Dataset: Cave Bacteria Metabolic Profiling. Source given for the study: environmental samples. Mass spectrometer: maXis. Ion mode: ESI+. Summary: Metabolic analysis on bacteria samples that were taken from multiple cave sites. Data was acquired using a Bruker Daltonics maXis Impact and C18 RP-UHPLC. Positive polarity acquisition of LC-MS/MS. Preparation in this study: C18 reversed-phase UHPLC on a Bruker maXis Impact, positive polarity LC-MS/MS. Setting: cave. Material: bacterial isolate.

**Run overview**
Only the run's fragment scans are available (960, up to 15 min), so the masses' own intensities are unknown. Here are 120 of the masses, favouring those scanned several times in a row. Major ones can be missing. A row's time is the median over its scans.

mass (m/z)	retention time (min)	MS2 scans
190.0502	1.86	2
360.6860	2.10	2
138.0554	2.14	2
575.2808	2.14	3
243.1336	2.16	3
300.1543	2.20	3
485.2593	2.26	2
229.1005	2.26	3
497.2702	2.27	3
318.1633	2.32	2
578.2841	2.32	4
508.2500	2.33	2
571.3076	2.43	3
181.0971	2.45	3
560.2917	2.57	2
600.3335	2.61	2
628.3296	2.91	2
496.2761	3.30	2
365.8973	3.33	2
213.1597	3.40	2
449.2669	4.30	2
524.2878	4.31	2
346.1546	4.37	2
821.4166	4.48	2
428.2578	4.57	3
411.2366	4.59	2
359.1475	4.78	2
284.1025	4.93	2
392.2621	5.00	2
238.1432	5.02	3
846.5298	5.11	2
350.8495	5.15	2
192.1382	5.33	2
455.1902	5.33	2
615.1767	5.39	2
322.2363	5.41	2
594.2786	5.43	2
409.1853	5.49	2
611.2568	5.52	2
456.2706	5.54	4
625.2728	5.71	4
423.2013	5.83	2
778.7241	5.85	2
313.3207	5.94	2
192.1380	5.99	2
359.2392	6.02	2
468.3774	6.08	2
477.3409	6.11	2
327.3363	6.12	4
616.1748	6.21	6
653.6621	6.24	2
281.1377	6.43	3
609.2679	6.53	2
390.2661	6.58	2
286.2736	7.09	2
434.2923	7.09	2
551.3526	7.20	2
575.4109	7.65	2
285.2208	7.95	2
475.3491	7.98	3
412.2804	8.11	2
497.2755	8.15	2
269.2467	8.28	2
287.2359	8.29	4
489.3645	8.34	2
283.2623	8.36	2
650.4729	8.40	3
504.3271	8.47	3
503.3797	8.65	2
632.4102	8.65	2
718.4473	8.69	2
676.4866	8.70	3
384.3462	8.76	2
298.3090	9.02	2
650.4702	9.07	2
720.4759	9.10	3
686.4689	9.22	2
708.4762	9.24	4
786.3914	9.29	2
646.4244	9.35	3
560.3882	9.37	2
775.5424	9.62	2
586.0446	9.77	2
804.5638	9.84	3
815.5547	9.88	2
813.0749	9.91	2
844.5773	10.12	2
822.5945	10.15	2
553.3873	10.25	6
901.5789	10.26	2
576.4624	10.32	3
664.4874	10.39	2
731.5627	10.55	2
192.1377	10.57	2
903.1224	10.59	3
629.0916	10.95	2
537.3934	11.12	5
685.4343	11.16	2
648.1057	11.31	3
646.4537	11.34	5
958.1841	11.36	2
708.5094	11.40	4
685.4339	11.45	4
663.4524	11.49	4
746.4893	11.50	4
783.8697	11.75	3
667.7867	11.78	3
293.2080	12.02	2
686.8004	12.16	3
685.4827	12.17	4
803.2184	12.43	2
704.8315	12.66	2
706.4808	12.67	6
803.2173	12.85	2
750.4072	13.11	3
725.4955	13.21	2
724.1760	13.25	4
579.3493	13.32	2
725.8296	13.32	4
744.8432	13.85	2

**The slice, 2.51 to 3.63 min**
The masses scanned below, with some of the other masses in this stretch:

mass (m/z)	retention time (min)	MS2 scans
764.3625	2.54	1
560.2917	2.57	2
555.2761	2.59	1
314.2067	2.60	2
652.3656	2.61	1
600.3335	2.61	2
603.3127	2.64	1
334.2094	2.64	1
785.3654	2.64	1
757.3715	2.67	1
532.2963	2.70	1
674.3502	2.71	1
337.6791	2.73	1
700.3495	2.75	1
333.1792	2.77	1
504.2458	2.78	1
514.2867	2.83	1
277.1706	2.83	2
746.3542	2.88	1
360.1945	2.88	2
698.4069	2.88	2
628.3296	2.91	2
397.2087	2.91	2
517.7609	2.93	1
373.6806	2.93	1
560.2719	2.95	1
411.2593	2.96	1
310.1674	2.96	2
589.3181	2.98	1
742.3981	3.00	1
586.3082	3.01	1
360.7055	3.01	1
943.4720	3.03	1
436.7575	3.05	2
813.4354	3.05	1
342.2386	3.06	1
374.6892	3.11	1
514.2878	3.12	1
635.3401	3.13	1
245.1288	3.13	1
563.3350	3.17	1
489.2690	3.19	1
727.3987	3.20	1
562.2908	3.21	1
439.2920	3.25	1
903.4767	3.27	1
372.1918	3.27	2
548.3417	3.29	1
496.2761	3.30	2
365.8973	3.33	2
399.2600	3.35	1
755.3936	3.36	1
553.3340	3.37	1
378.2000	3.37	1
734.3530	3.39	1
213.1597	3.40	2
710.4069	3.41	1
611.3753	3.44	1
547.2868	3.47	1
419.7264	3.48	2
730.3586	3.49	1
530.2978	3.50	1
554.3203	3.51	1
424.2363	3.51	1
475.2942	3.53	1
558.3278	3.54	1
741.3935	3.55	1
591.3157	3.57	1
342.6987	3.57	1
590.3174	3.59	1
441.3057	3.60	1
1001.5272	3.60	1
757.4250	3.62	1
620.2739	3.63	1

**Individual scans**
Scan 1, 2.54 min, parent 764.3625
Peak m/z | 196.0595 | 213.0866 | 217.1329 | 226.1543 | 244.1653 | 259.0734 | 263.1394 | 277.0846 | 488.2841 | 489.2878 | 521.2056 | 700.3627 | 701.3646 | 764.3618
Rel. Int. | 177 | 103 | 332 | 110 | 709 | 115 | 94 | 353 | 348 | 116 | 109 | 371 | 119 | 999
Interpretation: Ion C35H54N7O10S+, likely [M+H]+ of C35H53N7O10S; structure open. Confidence 0.94.
Peaks:
- 217.1329 C13H17N2O+
- 226.1543 C11H20N3O2+
- 244.1653 C11H22N3O3+
- 764.3618 precursor

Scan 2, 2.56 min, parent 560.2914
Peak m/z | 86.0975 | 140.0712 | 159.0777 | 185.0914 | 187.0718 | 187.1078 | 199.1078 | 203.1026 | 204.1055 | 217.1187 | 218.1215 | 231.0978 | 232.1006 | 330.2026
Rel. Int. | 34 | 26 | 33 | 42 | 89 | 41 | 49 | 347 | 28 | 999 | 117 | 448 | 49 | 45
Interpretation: Ion C24H42N5O10+, likely [M+H]+ of C24H41N5O10; structure open. Confidence 0.98.
Peaks:
- 185.0914 C8H13N2O3+
- 187.0718 C7H11N2O4+
- 187.1078 C8H15N2O3+
- 199.1078 C9H15N2O3+
- 203.1026 C8H15N2O4+
- 217.1187 C9H17N2O4+
- 231.0978 C9H15N2O5+
Chance of each structure for C24H41N5O10 [M+H]+:
- CCC(C)C(NC(=O)C(CCC(=O)O)NC(=O)C(N)C(C)O)C(=O)N1CCCC1C(=O)NC(C(=O)O)C(C)O (in silico), p=0.12
- CC(C)CC(NC(=O)C(CCC(=O)O)NC(=O)C(N)C(C)O)C(=O)N1CCCC1C(=O)NC(C(=O)O)C(C)O (in silico), p=0.07
- none of these, p=0.81

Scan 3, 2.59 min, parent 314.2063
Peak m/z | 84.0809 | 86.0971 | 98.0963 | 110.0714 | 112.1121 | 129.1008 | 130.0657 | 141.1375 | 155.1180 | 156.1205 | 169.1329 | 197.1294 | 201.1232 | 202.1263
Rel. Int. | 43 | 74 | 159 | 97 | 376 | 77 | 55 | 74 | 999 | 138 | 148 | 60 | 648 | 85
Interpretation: Ion formula C15H28N3O4+; adduct and structure open. Confidence 0.99. Class: Carboxylic acids and derivatives.
Peaks:
- 84.0809 C5H10N+
- 86.0971 C5H12N+
- 98.0963 C6H12N+
- 110.0714 C5H8N3+
- 112.1121 C7H14N+
- 129.1008 C6H13N2O+ (C9H15NO3 lost)
- 130.0657 C9H8N+
- 141.1375 C8H17N2+ (C7H11NO4 lost)
- 155.1180 C8H15N2O+ (C7H13NO3 lost)
- 169.1329 C9H17N2O+ (C6H11NO3 lost)
- 197.1294 C10H17N2O2+ (C5H11NO2 lost)
- 201.1232 C9H17N2O3+ (C6H11NO lost)

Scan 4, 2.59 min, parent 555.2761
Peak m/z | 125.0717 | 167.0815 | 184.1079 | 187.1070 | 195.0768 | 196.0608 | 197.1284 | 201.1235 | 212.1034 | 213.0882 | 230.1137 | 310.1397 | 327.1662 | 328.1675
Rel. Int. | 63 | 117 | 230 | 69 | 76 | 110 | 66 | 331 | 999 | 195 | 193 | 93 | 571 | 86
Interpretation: Ion C24H39N6O9+, likely [M+H]+ of C24H38N6O9; structure open. Confidence 0.96.
Peaks:
- 125.0717 C6H9N2O+
- 167.0815 C8H11N2O2+
- 184.1079 C8H14N3O2+
- 187.1070 C8H15N2O3+
- 195.0768 C9H11N2O3+
- 197.1284 C10H17N2O2+
- 201.1235 C9H17N2O3+
- 212.1034 C9H14N3O3+
- 230.1137 C9H16N3O4+
- 310.1397 C14H20N3O5+
Chance of each structure for C24H38N6O9 [M+H]+:
- CCC(C)C(NC(=O)C(N)CC(=O)O)C(=O)N1CCCC1C(=O)NC(CC(N)=O)C(=O)N1CCCC1C(=O)O (in silico), p=0.07
- CC(C)CC(NC(=O)C(N)CC(=O)O)C(=O)N1CCCC1C(=O)NC(CC(N)=O)C(=O)N1CCCC1C(=O)O (in silico), p=0.03
- none of these, p=0.90

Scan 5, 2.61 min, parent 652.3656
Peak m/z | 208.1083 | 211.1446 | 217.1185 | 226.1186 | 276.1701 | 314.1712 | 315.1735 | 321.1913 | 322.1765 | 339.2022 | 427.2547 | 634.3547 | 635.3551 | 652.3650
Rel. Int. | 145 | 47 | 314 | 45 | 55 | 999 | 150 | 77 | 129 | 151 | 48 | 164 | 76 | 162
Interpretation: Ion C30H50N7O9+, likely [M+H]+ of C30H49N7O9; structure open. Confidence 0.96.
Peaks:
- 208.1083 C10H14N3O2+
- 211.1446 C11H19N2O2+
- 226.1186 C10H16N3O3+
- 276.1701 C15H22N3O2+
- 634.3547 C30H48N7O8+ (H2O lost)
- 652.3650 precursor
Chance of each structure for C30H49N7O9 [M+H]+:
- CC(C)CC(NC(=O)C1CCCN1C(=O)C(N)CCC(N)=O)C(=O)N1CCCC1C(=O)N1CCCC1C(=O)NC(C(=O)O)C(C)O (in silico), p=0.16
- none of these, p=0.84

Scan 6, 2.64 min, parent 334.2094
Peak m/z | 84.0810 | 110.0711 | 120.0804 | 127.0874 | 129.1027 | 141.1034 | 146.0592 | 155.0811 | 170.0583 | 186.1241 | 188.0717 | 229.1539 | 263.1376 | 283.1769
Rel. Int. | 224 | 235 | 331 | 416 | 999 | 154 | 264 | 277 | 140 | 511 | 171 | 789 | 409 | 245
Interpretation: By mass alone: 84.0810 C5H10N+. Often a marker: 84.0810 (lysine or pipecolate immonium); isomers are possible.

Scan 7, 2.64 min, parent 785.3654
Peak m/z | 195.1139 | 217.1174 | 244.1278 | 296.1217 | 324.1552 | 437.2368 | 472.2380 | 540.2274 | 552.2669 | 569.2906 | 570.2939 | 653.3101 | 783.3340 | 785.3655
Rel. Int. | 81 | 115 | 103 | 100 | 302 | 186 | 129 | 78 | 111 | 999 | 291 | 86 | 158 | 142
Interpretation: Best ion formula, uncertain: C33H53N8O14+. Confidence 0.59.
Peaks:
- 195.1139 C10H15N2O2+
- 785.3655 precursor

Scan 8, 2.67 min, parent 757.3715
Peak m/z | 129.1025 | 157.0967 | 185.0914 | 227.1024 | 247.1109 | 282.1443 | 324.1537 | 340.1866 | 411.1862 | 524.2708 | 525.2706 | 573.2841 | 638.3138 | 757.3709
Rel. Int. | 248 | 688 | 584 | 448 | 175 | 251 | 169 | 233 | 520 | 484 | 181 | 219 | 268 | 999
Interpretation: Ion C32H53N8O13+, likely [M+H]+ of C32H52N8O13; structure open. Confidence 0.92.
Peaks:
- 129.1025 C6H13N2O+
- 157.0967 C7H13N2O2+
- 638.3138 C28H44N7O10+ (C4H9NO3 lost)
- 757.3709 precursor

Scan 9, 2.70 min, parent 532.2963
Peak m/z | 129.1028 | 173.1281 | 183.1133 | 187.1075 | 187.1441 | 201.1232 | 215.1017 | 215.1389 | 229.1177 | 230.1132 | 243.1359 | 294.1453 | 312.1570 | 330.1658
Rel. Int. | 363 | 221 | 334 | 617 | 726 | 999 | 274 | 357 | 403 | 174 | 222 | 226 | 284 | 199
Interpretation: Best ion formula, uncertain: C23H42N5O9+. Another ion of the same compound would help confirm this. Confidence 0.74.
Peaks:
- 129.1028 C6H13N2O+
- 173.1281 C8H17N2O2+
- 183.1133 C9H15N2O2+
- 187.1075 C8H15N2O3+
- 187.1441 C9H19N2O2+
- 201.1232 C9H17N2O3+
- 215.1017 C9H15N2O4+
- 215.1389 C10H19N2O3+
- 229.1177 C10H17N2O4+
- 230.1132 C9H16N3O4+
- 294.1453 C14H20N3O4+
- 312.1570 C14H22N3O5+
- 330.1658 C14H24N3O6+

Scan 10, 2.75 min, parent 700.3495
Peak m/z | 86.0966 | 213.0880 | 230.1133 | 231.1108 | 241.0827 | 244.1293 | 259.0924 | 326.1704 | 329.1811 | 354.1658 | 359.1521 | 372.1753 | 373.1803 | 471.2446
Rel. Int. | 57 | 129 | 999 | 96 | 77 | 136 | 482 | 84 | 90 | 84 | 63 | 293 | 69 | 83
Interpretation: Ion C30H50N7O12+, likely [M+H]+ of C30H49N7O12; structure open. Confidence 0.95. Class: Carboxylic acids and derivatives.
Peaks:
- 86.0966 C5H12N+
Chance of each structure for C30H49N7O12 [M+H]+:
- CCC(C)C(NC(=O)C(CCC(=O)O)NC(=O)C(N)CCC(=O)O)C(=O)NC(C(=O)N1CCCC1C(=O)NC(CC(N)=O)C(=O)O)C(C)C, p=0.49
- none of these, p=0.51

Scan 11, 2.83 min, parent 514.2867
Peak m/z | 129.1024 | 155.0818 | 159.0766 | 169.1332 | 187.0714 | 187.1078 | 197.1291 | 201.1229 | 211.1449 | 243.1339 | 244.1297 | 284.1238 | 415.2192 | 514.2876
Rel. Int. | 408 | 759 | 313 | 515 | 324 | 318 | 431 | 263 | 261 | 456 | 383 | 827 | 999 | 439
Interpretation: Ion C23H40N5O8+, likely [M+H]+ of C23H39N5O8; structure open. Confidence 0.93.
Peaks:
- 129.1024 C6H13N2O+
- 155.0818 C7H11N2O2+
- 159.0766 C6H11N2O3+
- 169.1332 C9H17N2O+
- 187.0714 C7H11N2O4+
- 187.1078 C8H15N2O3+
- 197.1291 C10H17N2O2+
- 201.1229 C9H17N2O3+
- 211.1449 C11H19N2O2+
- 243.1339 C11H19N2O4+
- 244.1297 C10H18N3O4+
- 284.1238 C12H18N3O5+
- 415.2192 C18H31N4O7+ (C5H9NO lost)
- 514.2876 precursor

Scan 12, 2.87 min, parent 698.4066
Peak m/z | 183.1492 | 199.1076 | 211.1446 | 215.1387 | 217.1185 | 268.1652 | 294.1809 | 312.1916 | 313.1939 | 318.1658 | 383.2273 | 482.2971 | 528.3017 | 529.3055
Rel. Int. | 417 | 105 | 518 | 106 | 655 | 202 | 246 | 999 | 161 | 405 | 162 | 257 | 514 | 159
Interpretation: Ion C32H56N7O10+, likely [M+H]+ of C32H55N7O10; structure open. Confidence 0.99. Class: Polypeptides.
Peaks:
- 183.1492 C10H19N2O+
- 199.1076 C9H15N2O3+
- 211.1446 C11H19N2O2+
- 215.1387 C10H19N2O3+
- 268.1652 C13H22N3O3+
- 294.1809 C15H24N3O3+

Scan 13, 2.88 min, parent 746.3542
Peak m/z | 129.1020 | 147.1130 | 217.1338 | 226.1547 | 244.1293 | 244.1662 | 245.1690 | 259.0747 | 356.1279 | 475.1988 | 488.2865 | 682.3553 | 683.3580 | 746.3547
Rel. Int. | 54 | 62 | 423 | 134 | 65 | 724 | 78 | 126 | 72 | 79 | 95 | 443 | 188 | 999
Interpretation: Ion C35H52N7O9S+, likely [M+H]+ of C35H51N7O9S; structure open. Confidence 0.96.
Peaks:
- 129.1020 C6H13N2O+
- 147.1130 C6H15N2O2+
- 217.1338 C13H17N2O+
- 226.1547 C11H20N3O2+
- 244.1662 C11H22N3O3+
- 746.3547 precursor
Chance of each structure for C35H51N7O9S [M+H]+:
- CS(=O)CCC(NC(=O)C1CCC(=O)N1)C(=O)N1CCCC1C(=O)NC(Cc1ccccc1)C(=O)N1CCCC1C(=O)NC(CCCCN)C(=O)O (in silico), p=0.20
- none of these, p=0.80

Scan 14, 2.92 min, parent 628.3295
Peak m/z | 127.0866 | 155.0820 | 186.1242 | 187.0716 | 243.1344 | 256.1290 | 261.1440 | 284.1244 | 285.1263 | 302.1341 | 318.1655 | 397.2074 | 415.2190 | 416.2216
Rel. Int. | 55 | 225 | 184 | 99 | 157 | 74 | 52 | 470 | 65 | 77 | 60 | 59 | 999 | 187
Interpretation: Ion C27H46N7O10+, likely [M+H]+ of C27H45N7O10; structure open. Confidence 0.99.
Peaks:
- 127.0866 C6H11N2O+
- 155.0820 C7H11N2O2+
- 186.1242 C8H16N3O2+
Chance of each structure for C27H45N7O10 [M+H]+:
- CCC(C)C(NC(=O)C(CCC(=O)O)NC(=O)CNC(=O)C1CCCN1C(=O)C(NC(=O)C(N)CC(N)=O)C(C)C)C(=O)O (in silico), p=0.08
- CC(C)CC(NC(=O)C(CCC(=O)O)NC(=O)CNC(=O)C1CCCN1C(=O)C(NC(=O)C(N)CC(N)=O)C(C)C)C(=O)O (in silico), p=0.03
- none of these, p=0.89

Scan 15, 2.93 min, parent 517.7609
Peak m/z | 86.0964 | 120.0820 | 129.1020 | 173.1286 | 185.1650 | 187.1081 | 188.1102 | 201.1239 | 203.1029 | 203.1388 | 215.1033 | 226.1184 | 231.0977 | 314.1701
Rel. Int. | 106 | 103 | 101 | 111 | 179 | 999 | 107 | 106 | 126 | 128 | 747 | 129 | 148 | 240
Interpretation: By mass alone: 86.0964 C5H12N+.

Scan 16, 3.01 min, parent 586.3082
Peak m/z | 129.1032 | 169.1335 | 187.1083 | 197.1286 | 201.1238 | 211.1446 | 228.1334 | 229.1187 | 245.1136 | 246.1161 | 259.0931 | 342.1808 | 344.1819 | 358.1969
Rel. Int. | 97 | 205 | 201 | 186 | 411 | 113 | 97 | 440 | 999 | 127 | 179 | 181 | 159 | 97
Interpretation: Best ion formula, uncertain: C26H44N5O10+. Confidence 0.65.
Peaks:
- 129.1032 C6H13N2O+
- 169.1335 C9H17N2O+
- 187.1083 C8H15N2O3+
- 197.1286 C10H17N2O2+
- 201.1238 C9H17N2O3+
- 211.1446 C11H19N2O2+
- 228.1334 C10H18N3O3+
- 229.1187 C10H17N2O4+
- 245.1136 C10H17N2O5+
- 259.0931 C10H15N2O6+
Chance of each structure for C26H43N5O10 [M+H]+:
- CCC(C)C(NC(=O)C(CCC(=O)O)NC(=O)C(N)C(C)C)C(=O)N1CCCC1C(=O)NC(CCC(=O)O)C(=O)O, p=0.21
- none of these, p=0.79

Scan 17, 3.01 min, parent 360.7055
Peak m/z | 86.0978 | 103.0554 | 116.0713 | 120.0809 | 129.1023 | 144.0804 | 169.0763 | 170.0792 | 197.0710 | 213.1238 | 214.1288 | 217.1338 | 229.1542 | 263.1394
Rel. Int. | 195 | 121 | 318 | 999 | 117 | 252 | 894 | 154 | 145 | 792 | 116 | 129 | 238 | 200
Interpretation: By mass alone: 116.0713 C5H10NO2+, 86.0978 C5H12N+. Often a marker: 86.0978 (leucine or isoleucine immonium); isomers are possible.

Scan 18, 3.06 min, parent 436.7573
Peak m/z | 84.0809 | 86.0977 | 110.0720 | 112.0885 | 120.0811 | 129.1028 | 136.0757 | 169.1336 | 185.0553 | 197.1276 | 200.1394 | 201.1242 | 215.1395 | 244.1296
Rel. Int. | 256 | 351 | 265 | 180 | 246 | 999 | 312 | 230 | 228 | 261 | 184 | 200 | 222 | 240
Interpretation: By mass alone: 86.0977 C5H12N+, 84.0809 C5H10N+. Often a marker: 86.0977 (leucine or isoleucine immonium), 84.0809 (lysine or pipecolate immonium); isomers are possible.

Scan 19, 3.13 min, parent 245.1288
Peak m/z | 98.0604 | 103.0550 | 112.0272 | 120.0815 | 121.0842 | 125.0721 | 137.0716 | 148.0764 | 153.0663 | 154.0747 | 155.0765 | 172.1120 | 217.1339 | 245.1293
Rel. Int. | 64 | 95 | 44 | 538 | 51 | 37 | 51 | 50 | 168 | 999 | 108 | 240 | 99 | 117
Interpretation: Ion formula C14H17N2O2+; adduct and structure open. May be an in-source fragment. Confidence 1.00.
Peaks:
- 98.0604 C5H8NO+ (C9H9NO lost)
- 103.0550 C8H7+ (C6H10N2O2 lost)
- 120.0815 C8H10N+ (C6H7NO2 lost)
- 137.0716 C7H9N2O+ (C7H8O lost)
- 148.0764 C9H10NO+ (C5H7NO lost)
- 153.0663 C7H9N2O2+ (C7H8 lost)
- 172.1120 C12H14N+ (C2H3NO2 lost)
- 217.1339 C13H17N2O+ (CO lost)
- 245.1293 precursor

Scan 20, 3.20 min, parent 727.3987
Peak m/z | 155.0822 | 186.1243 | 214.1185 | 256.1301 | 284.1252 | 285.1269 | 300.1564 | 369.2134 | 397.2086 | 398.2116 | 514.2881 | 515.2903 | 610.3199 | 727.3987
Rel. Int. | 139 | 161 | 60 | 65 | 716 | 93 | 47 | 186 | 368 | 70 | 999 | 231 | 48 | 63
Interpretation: Ion C32H55N8O11+, likely [M+H]+ of C32H54N8O11; structure open. Confidence 0.93.
Peaks:
- 155.0822 C7H11N2O2+
- 186.1243 C8H16N3O2+
- 214.1185 C9H16N3O3+
- 727.3987 precursor
Chance of each structure for C32H54N8O11 [M+H]+:
- CCC(C)C(NC(=O)C(CCC(=O)O)NC(=O)CNC(=O)C1CCCN1C(=O)C(NC(=O)C(N)CC(N)=O)C(C)C)C(=O)NC(C(=O)O)C(C)C (in silico), p=0.08
- CC(C)CC(NC(=O)C(CCC(=O)O)NC(=O)CNC(=O)C1CCCN1C(=O)C(NC(=O)C(N)CC(N)=O)C(C)C)C(=O)NC(C(=O)O)C(C)C (in silico), p=0.03
- none of these, p=0.89

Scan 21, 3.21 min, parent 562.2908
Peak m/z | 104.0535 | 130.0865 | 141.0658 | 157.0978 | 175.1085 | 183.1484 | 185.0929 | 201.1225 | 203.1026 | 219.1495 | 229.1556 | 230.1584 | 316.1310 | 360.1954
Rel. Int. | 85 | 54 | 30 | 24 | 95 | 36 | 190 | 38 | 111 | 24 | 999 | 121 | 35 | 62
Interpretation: Ion C24H44N5O8S+, likely [M+H]+ of C24H43N5O8S; structure open. Confidence 0.91.
Peaks:
- 104.0535 C4H10NS+
- 130.0865 C6H12NO2+
- 175.1085 C7H15N2O3+
- 185.0929 C8H13N2O3+
- 203.1026 C8H15N2O4+
- 229.1556 C11H21N2O3+

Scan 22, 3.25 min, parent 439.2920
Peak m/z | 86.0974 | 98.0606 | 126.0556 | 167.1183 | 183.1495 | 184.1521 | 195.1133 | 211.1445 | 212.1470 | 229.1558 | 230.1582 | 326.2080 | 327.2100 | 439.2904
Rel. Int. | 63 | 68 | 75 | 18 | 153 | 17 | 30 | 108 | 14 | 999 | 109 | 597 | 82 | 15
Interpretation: Ion C22H39N4O5+, likely [M+H]+ of C22H38N4O5; structure open. Confidence 1.00.
Peaks:
- 86.0974 C5H12N+
- 98.0606 C5H8NO+
- 126.0556 C6H8NO2+
- 183.1495 C10H19N2O+
- 211.1445 C11H19N2O2+
- 439.2904 precursor
Chance of each structure for C22H38N4O5 [M+H]+:
- CC(C)CC(N)C(=O)N1CCCC1C(=O)N1CCCC1C(=O)NC(CC(C)C)C(=O)O, p=0.13
- CCC(C)C(N)C(=O)N1CCCC1C(=O)N1CCCC1C(=O)NC(CC(C)C)C(=O)O (in silico), p=0.06
- CCC(C)C(N)C(=O)N1CCCC1C(=O)N1CCCC1C(=O)NC(C(=O)O)C(C)CC (in silico), p=0.05
- CCC(C)C(NC(=O)C1CCCN1C(=O)C1CCCN1C(=O)C(N)CC(C)C)C(=O)O (in silico), p=0.04
- none of these, p=0.72

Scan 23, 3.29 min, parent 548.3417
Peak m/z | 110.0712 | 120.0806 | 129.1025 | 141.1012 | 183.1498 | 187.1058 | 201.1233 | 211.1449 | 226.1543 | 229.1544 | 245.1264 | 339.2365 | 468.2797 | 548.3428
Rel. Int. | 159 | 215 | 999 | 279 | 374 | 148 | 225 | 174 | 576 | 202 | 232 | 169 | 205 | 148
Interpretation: No confident match or formula.

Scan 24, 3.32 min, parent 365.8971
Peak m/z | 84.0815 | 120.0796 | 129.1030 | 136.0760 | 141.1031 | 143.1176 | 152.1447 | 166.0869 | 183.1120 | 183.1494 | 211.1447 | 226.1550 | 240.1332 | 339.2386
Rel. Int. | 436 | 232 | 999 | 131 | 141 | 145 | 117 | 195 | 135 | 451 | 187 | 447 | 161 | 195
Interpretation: By mass alone: 152.1447 C10H18N+, 84.0815 C5H10N+. Often a marker: 84.0815 (lysine or pipecolate immonium); isomers are possible.

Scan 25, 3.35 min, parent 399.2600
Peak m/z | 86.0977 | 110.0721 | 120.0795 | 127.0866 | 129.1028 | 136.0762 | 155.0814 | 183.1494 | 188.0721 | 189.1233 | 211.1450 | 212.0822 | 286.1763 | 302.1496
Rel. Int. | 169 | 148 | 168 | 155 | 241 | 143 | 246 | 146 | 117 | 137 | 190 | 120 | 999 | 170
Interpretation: Ion C19H35N4O5+, likely [M+H]+ of C19H34N4O5; structure open. Confidence 0.99.
Peaks:
- 86.0977 C5H12N+
- 110.0721 C5H8N3+
- 120.0795 C8H10N+
- 127.0866 C6H11N2O+
- 129.1028 C6H13N2O+
- 136.0762 C8H10NO+
- 155.0814 C7H11N2O2+
- 183.1494 C10H19N2O+
- 188.0721 C11H10NO2+
- 189.1233 C8H17N2O3+
- 211.1450 C11H19N2O2+ (C8H16N2O3 lost)
- 212.0822 C12H10N3O+
- 286.1763 C13H24N3O4+ (C6H11NO lost)
Chance of each structure for C19H34N4O5 [M+H]+:
- CCC(C)C(N)C(=O)N1CCCC1C(=O)NCC(=O)NC(C(=O)O)C(C)CC, p=0.14
- CCC(C)C(N)C(=O)N1CCCC1C(=O)NCC(=O)NC(CC(C)C)C(=O)O (in silico), p=0.04
- CC(C)CC(N)C(=O)N1CCCC1C(=O)NCC(=O)NC(CC(C)C)C(=O)O (in silico), p=0.03
- CCC(C)C(NC(=O)CNC(=O)C1CCCN1C(=O)C(N)CC(C)C)C(=O)O (in silico), p=0.03
- none of these, p=0.76

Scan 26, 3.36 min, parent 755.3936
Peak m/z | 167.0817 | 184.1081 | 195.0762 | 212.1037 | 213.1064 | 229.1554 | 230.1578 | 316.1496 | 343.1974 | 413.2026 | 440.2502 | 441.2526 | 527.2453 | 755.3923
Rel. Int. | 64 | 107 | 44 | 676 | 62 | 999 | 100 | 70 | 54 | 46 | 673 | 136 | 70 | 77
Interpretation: Ion C33H55N8O12+, likely [M+H]+ of C33H54N8O12; structure open. Confidence 0.94.
Peaks:
- 167.0817 C8H11N2O2+
- 184.1081 C8H14N3O2+
- 195.0762 C9H11N2O3+
- 212.1037 C9H14N3O3+
- 229.1554 C11H21N2O3+
- 755.3923 precursor

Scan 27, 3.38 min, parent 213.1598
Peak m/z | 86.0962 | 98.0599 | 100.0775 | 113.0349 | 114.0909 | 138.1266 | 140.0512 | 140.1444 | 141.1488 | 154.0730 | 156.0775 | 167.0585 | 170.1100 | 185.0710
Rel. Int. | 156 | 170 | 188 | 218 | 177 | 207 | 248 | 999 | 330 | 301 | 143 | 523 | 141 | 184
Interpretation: Ion C11H21N2O2+, likely [M+H]+ of C11H20N2O2; structure open. A better scan would help confirm this. Confidence 0.70.
Peaks:
- 86.0962 C5H12N+ (C6H9NO2 lost)
- 98.0599 C5H8NO+ (C6H13NO lost)
- 100.0775 C5H10NO+ (C6H11NO lost)
- 113.0349 C4H5N2O2+ (C7H16 lost)
- 114.0909 C6H12NO+ (C5H9NO lost)
- 138.1266 C9H16N+ (C2H5NO2 lost)
- 140.1444 C9H18N+ (C2H3NO2 lost)

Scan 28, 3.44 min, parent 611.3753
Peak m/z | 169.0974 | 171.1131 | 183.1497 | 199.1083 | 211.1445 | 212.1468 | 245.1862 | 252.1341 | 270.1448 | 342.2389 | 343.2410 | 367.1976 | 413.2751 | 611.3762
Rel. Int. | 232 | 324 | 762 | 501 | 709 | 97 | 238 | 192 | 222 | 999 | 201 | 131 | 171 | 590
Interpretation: Ion C29H51N6O8+, likely [M+H]+ of C29H50N6O8; structure open. Confidence 0.99.
Peaks:
- 169.0974 C8H13N2O2+
- 171.1131 C8H15N2O2+
- 183.1497 C10H19N2O+
- 199.1083 C9H15N2O3+
- 211.1445 C11H19N2O2+
- 245.1862 C12H25N2O3+
- 252.1341 C12H18N3O3+
- 270.1448 C12H20N3O4+
- 611.3762 precursor

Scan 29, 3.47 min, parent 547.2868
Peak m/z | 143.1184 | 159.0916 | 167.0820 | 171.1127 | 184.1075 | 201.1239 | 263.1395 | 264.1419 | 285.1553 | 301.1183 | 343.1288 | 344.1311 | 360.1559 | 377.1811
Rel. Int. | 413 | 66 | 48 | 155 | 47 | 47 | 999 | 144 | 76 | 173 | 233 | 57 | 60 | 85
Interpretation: Candidate ion formulas, none certain: C25H43N2O11+ 0.24; C29H43N2O6S+ 0.09.

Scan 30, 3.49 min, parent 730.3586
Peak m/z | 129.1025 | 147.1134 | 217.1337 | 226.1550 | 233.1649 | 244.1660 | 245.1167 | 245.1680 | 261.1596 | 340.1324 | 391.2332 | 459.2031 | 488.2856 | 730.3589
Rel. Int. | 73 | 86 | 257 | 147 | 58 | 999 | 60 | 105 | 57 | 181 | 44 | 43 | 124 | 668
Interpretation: Ion C35H52N7O8S+, likely [M+H]+ of C35H51N7O8S; structure open. Confidence 0.94.
Peaks:
- 129.1025 C6H13N2O+
- 147.1134 C6H15N2O2+
- 217.1337 C13H17N2O+
- 226.1550 C11H20N3O2+
- 233.1649 C14H21N2O+
- 244.1660 C11H22N3O3+
- 261.1596 C15H21N2O2+
- 730.3589 precursor
Chance of each structure for C35H51N7O8S [M+H]+:
- CSCCC(NC(=O)C1CCC(=O)N1)C(=O)N1CCCC1C(=O)NC(Cc1ccccc1)C(=O)N1CCCC1C(=O)NC(CCCCN)C(=O)O (in silico), p=0.23
- none of these, p=0.77

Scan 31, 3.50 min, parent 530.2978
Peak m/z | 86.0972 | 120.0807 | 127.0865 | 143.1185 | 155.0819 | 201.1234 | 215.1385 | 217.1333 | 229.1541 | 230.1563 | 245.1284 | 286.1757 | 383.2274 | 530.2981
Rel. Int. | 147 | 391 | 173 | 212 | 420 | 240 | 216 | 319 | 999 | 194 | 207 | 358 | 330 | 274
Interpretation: Ion C27H40N5O6+, likely [M+H]+ of C27H39N5O6; structure open. Confidence 0.94.
Peaks:
- 86.0972 C5H12N+
- 120.0807 C8H10N+
- 127.0865 C6H11N2O+
- 143.1185 C7H15N2O+
- 155.0819 C7H11N2O2+
- 201.1234 C9H17N2O3+
- 215.1385 C10H19N2O3+
- 217.1333 C13H17N2O+
- 229.1541 C11H21N2O3+
- 245.1284 C14H17N2O2+
- 286.1757 C13H24N3O4+
- 383.2274 C18H31N4O5+ (C9H9NO lost)
- 530.2981 precursor

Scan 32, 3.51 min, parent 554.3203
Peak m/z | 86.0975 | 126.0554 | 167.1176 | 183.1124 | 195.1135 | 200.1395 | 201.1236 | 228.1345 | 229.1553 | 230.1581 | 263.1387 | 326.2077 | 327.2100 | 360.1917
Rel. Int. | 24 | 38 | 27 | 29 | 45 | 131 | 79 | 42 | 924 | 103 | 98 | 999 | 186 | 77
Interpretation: Ion C26H44N5O8+, likely [M+H]+ of C26H43N5O8; structure open. Confidence 0.91.
Peaks:
- 195.1135 C10H15N2O2+
- 200.1395 C9H18N3O2+
- 201.1236 C9H17N2O3+
- 228.1345 C10H18N3O3+
- 229.1553 C11H21N2O3+
- 263.1387 C14H19N2O3+
Chance of each structure for C26H43N5O8 [M+H]+:
- CCC(C)C(NC(=O)C1CCCN1C(=O)C1CCCN1C(=O)C(NC(=O)C(N)CC(=O)O)C(C)CC)C(=O)O (in silico), p=0.08
- CCC(C)C(NC(=O)C(N)CC(=O)O)C(=O)N1CCCC1C(=O)N1CCCC1C(=O)NC(CC(C)C)C(=O)O (in silico), p=0.03
- none of these, p=0.89

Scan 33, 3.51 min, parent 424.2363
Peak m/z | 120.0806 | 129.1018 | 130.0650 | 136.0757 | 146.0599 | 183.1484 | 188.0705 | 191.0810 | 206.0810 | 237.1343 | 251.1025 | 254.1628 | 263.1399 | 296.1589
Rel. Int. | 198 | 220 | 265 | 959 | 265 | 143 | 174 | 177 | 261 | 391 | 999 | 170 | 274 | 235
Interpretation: No annotation.

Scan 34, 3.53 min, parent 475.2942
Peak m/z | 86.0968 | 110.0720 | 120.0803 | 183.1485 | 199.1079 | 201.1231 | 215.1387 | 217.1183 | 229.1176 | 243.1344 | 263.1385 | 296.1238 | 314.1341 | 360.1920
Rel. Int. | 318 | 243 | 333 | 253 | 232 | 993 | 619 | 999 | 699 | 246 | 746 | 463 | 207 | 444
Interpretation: By mass alone: 86.0968 C5H12N+.

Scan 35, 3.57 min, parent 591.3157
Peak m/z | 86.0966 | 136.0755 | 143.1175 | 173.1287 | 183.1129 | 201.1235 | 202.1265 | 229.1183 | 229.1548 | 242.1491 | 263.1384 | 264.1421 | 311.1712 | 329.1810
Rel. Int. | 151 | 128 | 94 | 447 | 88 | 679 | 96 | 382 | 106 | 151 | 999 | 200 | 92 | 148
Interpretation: Ion C29H44N5O8+, likely [M+H]+ of C29H43N5O8; structure open. What was isolated is the M+1 isotope of that ion. Confidence 0.71.

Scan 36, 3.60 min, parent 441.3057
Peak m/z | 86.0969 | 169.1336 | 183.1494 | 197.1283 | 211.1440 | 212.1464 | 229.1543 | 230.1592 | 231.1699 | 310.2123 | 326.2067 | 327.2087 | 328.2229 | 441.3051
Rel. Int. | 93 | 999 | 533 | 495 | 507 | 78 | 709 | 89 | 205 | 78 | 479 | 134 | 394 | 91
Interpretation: Ion C22H41N4O5+, likely [M+H]+ of C22H40N4O5; structure open. Confidence 0.97.
Peaks:
- 86.0969 C5H12N+
- 169.1336 C9H17N2O+
- 183.1494 C10H19N2O+
- 197.1283 C10H17N2O2+
- 211.1440 C11H19N2O2+
- 229.1543 C11H21N2O3+
- 231.1699 C11H23N2O3+
- 310.2123 C16H28N3O3+ (C6H13NO2 lost)
- 326.2067 C16H28N3O4+ (C6H13NO lost)
- 441.3051 precursor

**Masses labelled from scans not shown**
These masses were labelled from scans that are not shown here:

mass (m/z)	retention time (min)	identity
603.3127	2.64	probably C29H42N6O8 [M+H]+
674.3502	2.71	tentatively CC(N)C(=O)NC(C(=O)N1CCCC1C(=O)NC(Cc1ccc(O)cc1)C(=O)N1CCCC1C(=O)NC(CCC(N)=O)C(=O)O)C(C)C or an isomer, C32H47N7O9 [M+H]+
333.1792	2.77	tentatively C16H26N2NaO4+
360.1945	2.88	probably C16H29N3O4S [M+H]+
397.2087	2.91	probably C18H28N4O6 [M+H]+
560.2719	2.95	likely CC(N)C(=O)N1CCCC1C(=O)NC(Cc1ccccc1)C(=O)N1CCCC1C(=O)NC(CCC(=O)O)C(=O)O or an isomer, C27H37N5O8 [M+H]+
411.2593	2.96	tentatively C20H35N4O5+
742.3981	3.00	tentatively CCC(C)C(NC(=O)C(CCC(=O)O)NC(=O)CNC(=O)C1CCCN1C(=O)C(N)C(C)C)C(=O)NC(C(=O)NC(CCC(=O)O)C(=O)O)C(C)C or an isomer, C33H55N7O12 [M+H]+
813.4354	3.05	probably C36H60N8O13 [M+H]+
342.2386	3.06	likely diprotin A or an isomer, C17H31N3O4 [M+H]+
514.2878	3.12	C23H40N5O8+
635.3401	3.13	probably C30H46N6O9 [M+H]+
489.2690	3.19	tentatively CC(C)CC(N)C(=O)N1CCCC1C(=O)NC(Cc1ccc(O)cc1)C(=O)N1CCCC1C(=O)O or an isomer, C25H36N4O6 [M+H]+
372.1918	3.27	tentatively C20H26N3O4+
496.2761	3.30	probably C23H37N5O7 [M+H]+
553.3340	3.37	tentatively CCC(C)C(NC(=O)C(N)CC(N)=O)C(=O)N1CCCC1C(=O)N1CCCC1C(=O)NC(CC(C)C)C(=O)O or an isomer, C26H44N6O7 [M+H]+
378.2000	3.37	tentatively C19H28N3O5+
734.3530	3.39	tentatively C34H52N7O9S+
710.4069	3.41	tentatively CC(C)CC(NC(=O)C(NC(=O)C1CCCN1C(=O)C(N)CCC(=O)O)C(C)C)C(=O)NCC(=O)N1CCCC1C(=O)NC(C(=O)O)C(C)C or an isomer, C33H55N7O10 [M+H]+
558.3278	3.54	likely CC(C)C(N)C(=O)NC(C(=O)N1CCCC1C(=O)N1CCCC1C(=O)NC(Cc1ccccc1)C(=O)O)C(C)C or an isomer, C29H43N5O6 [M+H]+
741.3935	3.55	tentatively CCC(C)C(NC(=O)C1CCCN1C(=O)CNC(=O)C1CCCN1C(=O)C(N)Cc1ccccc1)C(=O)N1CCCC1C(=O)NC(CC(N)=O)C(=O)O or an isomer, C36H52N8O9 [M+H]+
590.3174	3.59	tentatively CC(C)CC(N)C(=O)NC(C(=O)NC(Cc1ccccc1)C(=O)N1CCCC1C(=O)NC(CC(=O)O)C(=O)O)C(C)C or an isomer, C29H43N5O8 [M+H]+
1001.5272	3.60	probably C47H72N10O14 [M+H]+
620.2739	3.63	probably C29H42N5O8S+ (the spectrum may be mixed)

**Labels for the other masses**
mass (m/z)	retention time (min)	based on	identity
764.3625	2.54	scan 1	probably C35H53N7O10S [M+H]+
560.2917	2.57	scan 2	probably C24H41N5O10 [M+H]+
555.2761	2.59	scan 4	probably C24H38N6O9 [M+H]+
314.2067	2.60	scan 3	C15H28N3O4+
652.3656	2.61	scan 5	probably C30H49N7O9 [M+H]+
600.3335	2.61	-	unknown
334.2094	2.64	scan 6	unknown
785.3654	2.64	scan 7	tentatively C33H53N8O14+
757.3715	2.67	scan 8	probably C32H52N8O13 [M+H]+
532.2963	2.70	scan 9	tentatively C23H42N5O9+
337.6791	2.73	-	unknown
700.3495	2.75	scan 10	probably C30H49N7O12 [M+H]+
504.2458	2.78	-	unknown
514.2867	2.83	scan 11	probably C23H39N5O8 [M+H]+
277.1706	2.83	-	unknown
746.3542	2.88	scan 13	probably C35H51N7O9S [M+H]+
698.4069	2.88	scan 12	probably C32H55N7O10 [M+H]+
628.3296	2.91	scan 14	probably C27H45N7O10 [M+H]+
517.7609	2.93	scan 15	unknown
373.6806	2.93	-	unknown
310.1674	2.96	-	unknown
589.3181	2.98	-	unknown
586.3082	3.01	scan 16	tentatively C26H44N5O10+
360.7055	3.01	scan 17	unknown
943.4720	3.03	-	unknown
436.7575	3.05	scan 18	unknown
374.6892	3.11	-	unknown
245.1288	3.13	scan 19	C14H17N2O2+
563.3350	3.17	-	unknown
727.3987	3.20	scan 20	probably C32H54N8O11 [M+H]+
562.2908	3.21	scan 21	probably C24H43N5O8S [M+H]+
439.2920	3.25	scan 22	probably C22H38N4O5 [M+H]+
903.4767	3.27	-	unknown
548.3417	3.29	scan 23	unknown
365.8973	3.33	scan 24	unknown
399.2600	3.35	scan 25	probably C19H34N4O5 [M+H]+
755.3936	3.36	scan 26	probably C33H54N8O12 [M+H]+
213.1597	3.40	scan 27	probably C11H20N2O2 [M+H]+
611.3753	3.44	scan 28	probably C29H50N6O8 [M+H]+
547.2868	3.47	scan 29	unknown
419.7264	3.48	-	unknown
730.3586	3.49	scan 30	probably C35H51N7O8S [M+H]+
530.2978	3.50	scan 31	probably C27H39N5O6 [M+H]+
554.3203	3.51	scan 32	probably C26H43N5O8 [M+H]+
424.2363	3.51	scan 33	unknown
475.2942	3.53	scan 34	unknown
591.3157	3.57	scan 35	perhaps an isotope peak of C29H44N5O8+
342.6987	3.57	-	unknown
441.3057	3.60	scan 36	probably C22H40N4O5 [M+H]+
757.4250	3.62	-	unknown